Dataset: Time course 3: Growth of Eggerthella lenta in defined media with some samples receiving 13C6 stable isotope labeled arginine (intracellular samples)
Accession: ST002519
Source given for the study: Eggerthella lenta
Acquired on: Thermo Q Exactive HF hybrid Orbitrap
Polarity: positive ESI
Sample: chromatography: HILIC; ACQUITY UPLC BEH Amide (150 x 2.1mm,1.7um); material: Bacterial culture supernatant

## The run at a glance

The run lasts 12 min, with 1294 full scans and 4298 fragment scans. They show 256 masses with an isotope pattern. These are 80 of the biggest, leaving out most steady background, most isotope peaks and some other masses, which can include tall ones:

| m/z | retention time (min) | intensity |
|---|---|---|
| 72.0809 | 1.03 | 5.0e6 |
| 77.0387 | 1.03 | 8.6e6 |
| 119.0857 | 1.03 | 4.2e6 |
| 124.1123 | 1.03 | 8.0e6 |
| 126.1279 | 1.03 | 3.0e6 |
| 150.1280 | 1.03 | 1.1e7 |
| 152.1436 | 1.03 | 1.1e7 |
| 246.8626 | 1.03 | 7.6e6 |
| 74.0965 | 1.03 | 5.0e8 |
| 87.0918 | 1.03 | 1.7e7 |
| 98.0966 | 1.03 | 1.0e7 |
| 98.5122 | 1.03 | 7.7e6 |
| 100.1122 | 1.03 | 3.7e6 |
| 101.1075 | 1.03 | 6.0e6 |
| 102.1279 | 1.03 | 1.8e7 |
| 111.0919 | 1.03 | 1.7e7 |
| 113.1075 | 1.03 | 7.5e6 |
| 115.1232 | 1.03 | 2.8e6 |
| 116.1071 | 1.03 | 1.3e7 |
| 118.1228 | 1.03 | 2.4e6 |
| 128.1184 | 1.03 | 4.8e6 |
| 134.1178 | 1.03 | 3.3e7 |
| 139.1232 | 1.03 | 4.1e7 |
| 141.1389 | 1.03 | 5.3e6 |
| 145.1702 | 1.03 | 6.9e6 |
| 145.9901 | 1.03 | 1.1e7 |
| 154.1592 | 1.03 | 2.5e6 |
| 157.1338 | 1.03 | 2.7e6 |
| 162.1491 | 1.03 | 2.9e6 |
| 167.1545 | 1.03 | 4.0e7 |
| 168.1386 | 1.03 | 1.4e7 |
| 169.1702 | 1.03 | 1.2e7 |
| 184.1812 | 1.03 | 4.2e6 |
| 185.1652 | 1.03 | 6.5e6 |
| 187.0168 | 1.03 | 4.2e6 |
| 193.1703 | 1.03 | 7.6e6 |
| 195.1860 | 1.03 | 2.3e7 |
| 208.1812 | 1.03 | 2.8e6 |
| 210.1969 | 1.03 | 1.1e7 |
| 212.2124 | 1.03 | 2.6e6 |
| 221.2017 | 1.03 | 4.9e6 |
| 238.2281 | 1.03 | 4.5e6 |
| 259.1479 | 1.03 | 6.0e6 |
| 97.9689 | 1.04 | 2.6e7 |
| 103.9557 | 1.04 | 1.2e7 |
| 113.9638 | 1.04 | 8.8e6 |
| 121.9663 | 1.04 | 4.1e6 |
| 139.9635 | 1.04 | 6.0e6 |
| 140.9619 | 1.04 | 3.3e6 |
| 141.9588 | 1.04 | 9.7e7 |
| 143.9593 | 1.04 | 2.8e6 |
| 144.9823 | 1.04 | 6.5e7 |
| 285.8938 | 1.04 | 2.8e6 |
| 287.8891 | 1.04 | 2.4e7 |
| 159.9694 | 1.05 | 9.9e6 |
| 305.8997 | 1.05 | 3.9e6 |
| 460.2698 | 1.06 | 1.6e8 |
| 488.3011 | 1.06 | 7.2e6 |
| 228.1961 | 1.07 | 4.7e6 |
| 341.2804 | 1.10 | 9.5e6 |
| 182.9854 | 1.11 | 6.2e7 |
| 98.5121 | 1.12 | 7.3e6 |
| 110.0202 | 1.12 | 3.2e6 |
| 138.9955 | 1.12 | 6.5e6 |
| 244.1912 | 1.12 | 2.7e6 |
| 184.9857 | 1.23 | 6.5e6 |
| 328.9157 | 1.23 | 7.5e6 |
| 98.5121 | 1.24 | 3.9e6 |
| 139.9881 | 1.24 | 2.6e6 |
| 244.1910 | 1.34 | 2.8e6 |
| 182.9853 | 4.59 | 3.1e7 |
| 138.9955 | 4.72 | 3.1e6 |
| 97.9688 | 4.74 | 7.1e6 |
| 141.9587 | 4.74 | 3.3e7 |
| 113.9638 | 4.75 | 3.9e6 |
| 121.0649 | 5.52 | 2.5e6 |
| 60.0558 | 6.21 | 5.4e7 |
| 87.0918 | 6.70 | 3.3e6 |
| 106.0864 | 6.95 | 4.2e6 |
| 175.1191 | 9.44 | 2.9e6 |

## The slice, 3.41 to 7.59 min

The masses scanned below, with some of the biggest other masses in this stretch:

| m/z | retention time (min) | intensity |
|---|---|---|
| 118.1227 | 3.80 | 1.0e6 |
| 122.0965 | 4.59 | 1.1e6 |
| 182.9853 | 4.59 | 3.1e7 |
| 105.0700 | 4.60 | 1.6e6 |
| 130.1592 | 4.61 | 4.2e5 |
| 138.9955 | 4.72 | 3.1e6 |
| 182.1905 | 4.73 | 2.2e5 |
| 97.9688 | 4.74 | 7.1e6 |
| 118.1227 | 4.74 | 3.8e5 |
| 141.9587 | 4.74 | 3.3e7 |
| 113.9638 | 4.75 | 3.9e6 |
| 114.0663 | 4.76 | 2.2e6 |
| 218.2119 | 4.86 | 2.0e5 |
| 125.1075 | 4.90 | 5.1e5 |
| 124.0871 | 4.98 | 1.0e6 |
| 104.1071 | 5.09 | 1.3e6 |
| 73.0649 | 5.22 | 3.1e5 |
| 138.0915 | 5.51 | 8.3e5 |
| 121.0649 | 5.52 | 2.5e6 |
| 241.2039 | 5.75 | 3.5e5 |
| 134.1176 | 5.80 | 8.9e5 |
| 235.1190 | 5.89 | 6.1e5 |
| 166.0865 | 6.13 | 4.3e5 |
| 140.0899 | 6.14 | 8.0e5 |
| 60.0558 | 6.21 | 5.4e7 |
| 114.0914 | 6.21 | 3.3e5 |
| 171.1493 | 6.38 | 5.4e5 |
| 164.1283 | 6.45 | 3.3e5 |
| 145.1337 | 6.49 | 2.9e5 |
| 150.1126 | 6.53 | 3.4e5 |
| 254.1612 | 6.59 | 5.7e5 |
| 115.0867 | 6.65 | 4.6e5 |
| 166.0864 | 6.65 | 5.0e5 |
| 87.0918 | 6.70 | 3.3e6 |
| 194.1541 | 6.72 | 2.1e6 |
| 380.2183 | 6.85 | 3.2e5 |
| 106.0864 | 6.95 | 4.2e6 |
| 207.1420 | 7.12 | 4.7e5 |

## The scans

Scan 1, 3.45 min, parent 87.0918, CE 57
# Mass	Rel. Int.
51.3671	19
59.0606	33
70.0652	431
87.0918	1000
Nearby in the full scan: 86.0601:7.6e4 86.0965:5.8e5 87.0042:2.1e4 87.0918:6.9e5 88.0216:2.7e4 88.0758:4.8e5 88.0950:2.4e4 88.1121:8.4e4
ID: [M+H]+ of C4H10N2; best candidate, uncertain: Piperazine, C1CNCCN1. Estimated probability 0.69.
Fragment ions:
- 59.0606 C2H7N2+
- 70.0652 C4H8N+
- 87.0918 precursor
Structure candidates for C4H10N2 [M+H]+, most likely first:
- Piperazine, C1CNCCN1 (0.69)
- pyrrolidin-3-amine, NC1CCNC1 (0.04)
- something else (0.27)

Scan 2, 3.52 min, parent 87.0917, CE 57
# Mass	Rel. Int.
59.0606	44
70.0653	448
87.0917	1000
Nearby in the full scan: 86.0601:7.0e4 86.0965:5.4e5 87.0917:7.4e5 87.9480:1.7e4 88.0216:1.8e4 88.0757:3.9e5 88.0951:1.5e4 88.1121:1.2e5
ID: Likely formula C4H10N2 ([M+H]+, ion C4H11N2+). Estimated probability 0.84.
Fragment ions:
- 59.0606 C2H7N2+
- 70.0653 C4H8N+
- 87.0917 precursor

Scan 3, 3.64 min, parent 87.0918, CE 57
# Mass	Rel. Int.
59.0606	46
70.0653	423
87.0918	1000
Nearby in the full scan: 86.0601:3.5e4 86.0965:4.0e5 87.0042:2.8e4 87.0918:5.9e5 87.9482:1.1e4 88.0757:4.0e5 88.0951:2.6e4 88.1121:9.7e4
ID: Likely formula C4H10N2 ([M+H]+, ion C4H11N2+). Estimated probability 0.85.
Fragment ions:
- 59.0606 C2H7N2+
- 70.0653 C4H8N+
- 87.0918 precursor

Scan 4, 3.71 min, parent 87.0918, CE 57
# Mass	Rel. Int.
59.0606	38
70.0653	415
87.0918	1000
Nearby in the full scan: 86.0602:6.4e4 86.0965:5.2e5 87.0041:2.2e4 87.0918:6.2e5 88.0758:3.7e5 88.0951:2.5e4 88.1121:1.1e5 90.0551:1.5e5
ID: [M+H]+ of C4H10N2; best candidate, uncertain: Piperazine, C1CNCCN1. Estimated probability 0.69.
Fragment ions:
- 59.0606 C2H7N2+
- 70.0653 C4H8N+
- 87.0918 precursor
Structure candidates for C4H10N2 [M+H]+, most likely first:
- Piperazine, C1CNCCN1 (0.69)
- pyrrolidin-3-amine, NC1CCNC1 (0.04)
- something else (0.27)

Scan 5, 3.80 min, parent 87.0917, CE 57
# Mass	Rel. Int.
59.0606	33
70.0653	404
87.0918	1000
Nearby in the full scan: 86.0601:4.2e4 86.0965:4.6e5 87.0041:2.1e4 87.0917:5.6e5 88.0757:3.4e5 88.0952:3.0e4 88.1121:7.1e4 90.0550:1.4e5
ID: [M+H]+ of C4H10N2; best candidate, uncertain: Piperazine, C1CNCCN1. Estimated probability 0.69.
Fragment ions:
- 59.0606 C2H7N2+
- 70.0653 C4H8N+
- 87.0918 precursor
Structure candidates for C4H10N2 [M+H]+, most likely first:
- Piperazine, C1CNCCN1 (0.69)
- pyrrolidin-3-amine, NC1CCNC1 (0.04)
- something else (0.27)

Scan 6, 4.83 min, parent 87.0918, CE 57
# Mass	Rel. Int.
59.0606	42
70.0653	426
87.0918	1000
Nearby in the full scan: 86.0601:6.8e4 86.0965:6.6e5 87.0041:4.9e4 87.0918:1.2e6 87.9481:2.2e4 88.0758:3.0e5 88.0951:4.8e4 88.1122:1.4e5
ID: Composition C4H11N2+; not identified further. Estimated probability 1.00.
Fragment ions:
- 59.0606 C2H7N2+
- 70.0653 C4H8N+
- 87.0918 precursor
Structure candidates for C4H10N2 [M+H]+, most likely first:
- 3-iminobutan-2-amine, CC(=N)C(C)N (0.08)
- 2-methylcyclopropane-1,1-diamine, CC1CC1(N)N (0.03)
- something else (0.89)

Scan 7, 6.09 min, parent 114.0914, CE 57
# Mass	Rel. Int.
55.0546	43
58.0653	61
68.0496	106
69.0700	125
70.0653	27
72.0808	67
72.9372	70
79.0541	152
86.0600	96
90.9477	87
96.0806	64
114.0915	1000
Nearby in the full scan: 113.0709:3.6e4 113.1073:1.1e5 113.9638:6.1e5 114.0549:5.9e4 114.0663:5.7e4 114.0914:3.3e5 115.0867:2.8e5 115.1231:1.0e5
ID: Composition C6H12NO+; not identified further. Estimated probability 1.00.
Fragment ions:
- 55.0546 C4H7+
- 58.0653 C3H8N+
- 68.0496 C4H6N+
- 69.0700 C5H9+
- 70.0653 C4H8N+
- 72.0808 C4H10N+
- 79.0541 C6H7+
- 86.0600 C4H8NO+
- 96.0806 C6H10N+
- 114.0915 precursor

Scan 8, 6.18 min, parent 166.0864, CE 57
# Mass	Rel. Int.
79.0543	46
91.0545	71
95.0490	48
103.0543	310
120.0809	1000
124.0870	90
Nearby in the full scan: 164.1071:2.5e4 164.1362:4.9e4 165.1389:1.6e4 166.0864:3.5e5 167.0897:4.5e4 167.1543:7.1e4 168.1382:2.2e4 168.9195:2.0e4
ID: Phenylalanine, C9H11NO2, [M+H]+, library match (level 2). SMILES NC(Cc1ccccc1)C(=O)O.
Fragment ions:
- 79.0543 C6H7+
- 91.0545 C7H7+ benzyl/tropylium
- 95.0490 C6H7O+
- 103.0543 C8H7+
- 120.0809 C8H10N+ phenylalanine immonium

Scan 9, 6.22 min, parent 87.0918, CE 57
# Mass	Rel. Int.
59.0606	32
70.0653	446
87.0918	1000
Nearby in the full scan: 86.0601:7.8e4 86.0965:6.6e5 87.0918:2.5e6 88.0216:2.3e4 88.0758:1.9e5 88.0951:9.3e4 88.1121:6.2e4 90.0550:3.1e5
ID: Likely formula C4H10N2 ([M+H]+, ion C4H11N2+). Estimated probability 0.95.
Fragment ions:
- 59.0606 C2H7N2+
- 70.0653 C4H8N+
- 87.0918 precursor
Structure candidates for C4H10N2 [M+H]+, most likely first:
- Piperazine, C1CNCCN1 (0.35)
- pyrrolidin-3-amine, NC1CCNC1 (0.20)
- something else (0.45)

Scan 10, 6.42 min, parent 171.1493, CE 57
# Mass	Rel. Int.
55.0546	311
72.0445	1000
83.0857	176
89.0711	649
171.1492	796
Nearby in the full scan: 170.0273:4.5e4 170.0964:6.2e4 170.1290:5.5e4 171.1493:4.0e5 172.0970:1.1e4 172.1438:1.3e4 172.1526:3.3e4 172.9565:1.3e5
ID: Likely formula C9H18N2O ([M+H]+, ion C9H19N2O+). Estimated probability 0.89.
Fragment ions:
- 55.0546 C4H7+
- 72.0445 C3H6NO+
- 83.0857 C6H11+
- 89.0711 C3H9N2O+
- 171.1492 precursor
Structure candidates for C9H18N2O [M+H]+, most likely first:
- 3-Cyclohexyl-1,1-dimethylurea, CN(C)C(=O)NC1CCCCC1 (0.28)
- something else (0.72)

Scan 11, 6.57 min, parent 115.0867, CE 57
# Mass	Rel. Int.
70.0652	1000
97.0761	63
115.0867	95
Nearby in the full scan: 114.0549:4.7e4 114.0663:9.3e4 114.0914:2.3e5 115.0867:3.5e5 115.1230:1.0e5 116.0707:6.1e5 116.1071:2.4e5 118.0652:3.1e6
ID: Composition C5H11N2O+; not identified further. Estimated probability 1.00.
Fragment ions:
- 70.0652 C4H8N+
- 97.0761 C5H9N2+
- 115.0867 precursor
Structure candidates, most likely first:
- 3-aminopiperidin-2-one, NC1CCCNC1=O as [M+H]+ (0.34)
- Ornithine, NCCCC(N)C(=O)O as [M+H-H2O]+ (0.28)
- prolinamide, NC(=O)C1CCCN1 as [M+H]+ (0.07)
- something else (0.31)

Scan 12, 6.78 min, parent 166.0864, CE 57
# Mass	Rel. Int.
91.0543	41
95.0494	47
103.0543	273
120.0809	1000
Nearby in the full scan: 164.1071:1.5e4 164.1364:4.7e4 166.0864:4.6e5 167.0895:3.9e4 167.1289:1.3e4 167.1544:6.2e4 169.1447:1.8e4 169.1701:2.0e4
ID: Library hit: Phenylalanine; C9H11NO2; [M+H]+; C(N)(Cc1ccccc1)C(=O)O.
Fragment ions:
- 91.0543 C7H7+ benzyl/tropylium
- 95.0494 C6H7O+
- 103.0543 C8H7+
- 120.0809 C8H10N+ phenylalanine immonium

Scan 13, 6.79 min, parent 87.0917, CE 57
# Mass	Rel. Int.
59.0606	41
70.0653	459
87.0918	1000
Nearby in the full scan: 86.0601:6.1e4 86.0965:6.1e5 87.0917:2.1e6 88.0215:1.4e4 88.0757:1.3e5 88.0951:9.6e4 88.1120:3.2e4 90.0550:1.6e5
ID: Composition C4H11N2+; not identified further. Estimated probability 1.00.
Fragment ions:
- 59.0606 C2H7N2+
- 70.0653 C4H8N+
- 87.0918 precursor

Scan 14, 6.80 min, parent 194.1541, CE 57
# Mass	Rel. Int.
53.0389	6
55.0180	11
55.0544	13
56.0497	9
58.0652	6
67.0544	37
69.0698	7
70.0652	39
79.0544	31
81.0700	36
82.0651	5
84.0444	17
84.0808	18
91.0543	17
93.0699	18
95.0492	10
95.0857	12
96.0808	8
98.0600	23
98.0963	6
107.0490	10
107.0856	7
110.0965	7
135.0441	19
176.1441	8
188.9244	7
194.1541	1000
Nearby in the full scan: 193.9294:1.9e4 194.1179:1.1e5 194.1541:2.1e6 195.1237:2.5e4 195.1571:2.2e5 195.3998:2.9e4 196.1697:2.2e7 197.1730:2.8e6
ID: Likely formula C12H19NO ([M+H]+, ion C12H20NO+). Estimated probability 0.86.
Fragment ions:
- 53.0389 C4H5+
- 55.0180 C3H3O+
- 55.0544 C4H7+
- 56.0497 C3H6N+
- 58.0652 C3H8N+
- 67.0544 C5H7+
- 69.0698 C5H9+
- 70.0652 C4H8N+
- 79.0544 C6H7+
- 81.0700 C6H9+
- 82.0651 C5H8N+
- 84.0444 C4H6NO+
- 84.0808 C5H10N+
- 91.0543 C7H7+
- 93.0699 C7H9+
- 95.0492 C6H7O+
- 95.0857 C7H11+
- 96.0808 C6H10N+
- 98.0600 C5H8NO+
- 98.0963 C6H12N+
- 107.0490 C7H7O+
- 107.0856 C8H11+
- 110.0965 C7H12N+
- 176.1441 C12H18N+
- 194.1541 precursor
Structure candidates for C12H19NO [M+H]+, most likely first:
- 1-azatricyclo[7.3.1.05,13]tridecan-2-one, O=C1CCC2CCCC3CCCN1C32 (0.15)
- 4-methyl-9-azatricyclo[7.3.0.03,5]dodecan-8-one, CC1C2CCC(=O)N3CCCC3CC12 (0.06)
- C=CCC1CCCC(=O)N2CCCC12 (0.05)
- something else (0.74)

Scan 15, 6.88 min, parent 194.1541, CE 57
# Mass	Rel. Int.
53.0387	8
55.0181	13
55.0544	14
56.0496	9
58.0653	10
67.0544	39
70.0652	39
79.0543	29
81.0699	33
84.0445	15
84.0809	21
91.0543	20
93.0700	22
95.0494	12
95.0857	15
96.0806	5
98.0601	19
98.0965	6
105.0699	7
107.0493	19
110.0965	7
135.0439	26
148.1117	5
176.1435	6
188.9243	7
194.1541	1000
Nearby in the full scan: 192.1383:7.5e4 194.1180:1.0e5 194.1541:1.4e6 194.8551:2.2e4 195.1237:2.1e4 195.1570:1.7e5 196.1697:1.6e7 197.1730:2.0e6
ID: Likely formula C12H19NO ([M+H]+, ion C12H20NO+). Estimated probability 0.85.
Fragment ions:
- 53.0387 C4H5+
- 55.0181 C3H3O+
- 55.0544 C4H7+
- 56.0496 C3H6N+
- 58.0653 C3H8N+
- 67.0544 C5H7+
- 70.0652 C4H8N+
- 79.0543 C6H7+
- 81.0699 C6H9+
- 84.0445 C4H6NO+
- 84.0809 C5H10N+
- 91.0543 C7H7+
- 93.0700 C7H9+
- 95.0494 C6H7O+
- 95.0857 C7H11+
- 96.0806 C6H10N+
- 98.0601 C5H8NO+
- 98.0965 C6H12N+
- 105.0699 C8H9+
- 107.0493 C7H7O+
- 110.0965 C7H12N+
- 148.1117 C10H14N+
- 176.1435 C12H18N+
- 194.1541 precursor
Structure candidates for C12H19NO [M+H]+, most likely first:
- 1-azatricyclo[7.3.1.05,13]tridecan-2-one, O=C1CCC2CCCC3CCCN1C32 (0.15)
- 4-methyl-9-azatricyclo[7.3.0.03,5]dodecan-8-one, CC1C2CCC(=O)N3CCCC3CC12 (0.06)
- C=CCC1CCCC(=O)N2CCCC12 (0.05)
- something else (0.74)

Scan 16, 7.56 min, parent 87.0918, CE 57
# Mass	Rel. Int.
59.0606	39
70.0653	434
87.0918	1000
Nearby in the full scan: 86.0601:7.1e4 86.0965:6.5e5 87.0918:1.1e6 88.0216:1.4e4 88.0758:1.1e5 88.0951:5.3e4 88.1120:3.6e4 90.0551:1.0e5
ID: Composition C4H11N2+; not identified further. Estimated probability 1.00.
Fragment ions:
- 59.0606 C2H7N2+
- 70.0653 C4H8N+
- 87.0918 precursor

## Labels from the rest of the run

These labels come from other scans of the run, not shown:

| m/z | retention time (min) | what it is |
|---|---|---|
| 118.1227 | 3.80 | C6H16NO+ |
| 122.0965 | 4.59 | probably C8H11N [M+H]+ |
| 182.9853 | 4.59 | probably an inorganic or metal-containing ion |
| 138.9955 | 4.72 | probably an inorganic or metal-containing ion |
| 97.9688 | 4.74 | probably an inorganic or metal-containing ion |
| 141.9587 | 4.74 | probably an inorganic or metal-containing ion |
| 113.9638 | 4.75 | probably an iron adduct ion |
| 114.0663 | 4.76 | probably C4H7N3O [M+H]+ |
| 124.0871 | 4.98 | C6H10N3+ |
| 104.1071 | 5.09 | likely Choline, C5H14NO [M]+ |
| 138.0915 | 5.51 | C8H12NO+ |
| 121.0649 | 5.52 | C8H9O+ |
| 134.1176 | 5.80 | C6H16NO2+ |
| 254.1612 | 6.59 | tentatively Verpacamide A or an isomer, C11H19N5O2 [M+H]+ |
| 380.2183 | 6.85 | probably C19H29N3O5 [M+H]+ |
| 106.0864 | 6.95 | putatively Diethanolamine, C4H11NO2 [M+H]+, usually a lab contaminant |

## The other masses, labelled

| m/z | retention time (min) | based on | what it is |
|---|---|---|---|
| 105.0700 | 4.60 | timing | probably [M+H-NH3]+ of the molecule that gives 122.0965 (C8H11N) |
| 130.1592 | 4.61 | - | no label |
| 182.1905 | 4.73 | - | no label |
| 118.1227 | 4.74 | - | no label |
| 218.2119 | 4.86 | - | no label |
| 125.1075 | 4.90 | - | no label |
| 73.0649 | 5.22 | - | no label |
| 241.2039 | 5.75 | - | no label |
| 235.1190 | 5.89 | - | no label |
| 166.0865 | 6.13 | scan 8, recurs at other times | putatively Phenylalanine, C9H11NO2 [M+H]+ (perhaps background, or a peak's tail) |
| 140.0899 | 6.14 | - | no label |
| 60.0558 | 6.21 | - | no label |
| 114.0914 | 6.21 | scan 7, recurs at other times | C6H12NO+ (perhaps background, or a peak's tail) |
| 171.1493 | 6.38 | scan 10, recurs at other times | probably C9H18N2O [M+H]+ (perhaps background, or a peak's tail) |
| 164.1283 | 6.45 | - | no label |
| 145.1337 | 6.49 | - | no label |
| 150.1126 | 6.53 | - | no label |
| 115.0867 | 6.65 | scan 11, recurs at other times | C5H11N2O+ (perhaps background, or a peak's tail) |
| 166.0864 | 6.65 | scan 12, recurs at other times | putatively Phenylalanine, C9H11NO2 [M+H]+ (perhaps background, or a peak's tail) |
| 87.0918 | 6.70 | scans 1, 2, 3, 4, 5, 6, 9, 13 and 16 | tentatively Piperazine, C4H10N2 [M+H]+ |
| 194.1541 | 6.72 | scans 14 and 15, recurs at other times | probably C12H19NO [M+H]+ (perhaps background, or a peak's tail) |
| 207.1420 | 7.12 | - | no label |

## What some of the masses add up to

- At 4.59 min, 2 masses probably come from one molecule, C8H11N: 122.0965 [M+H]+ and 105.0700 [M+H-NH3]+.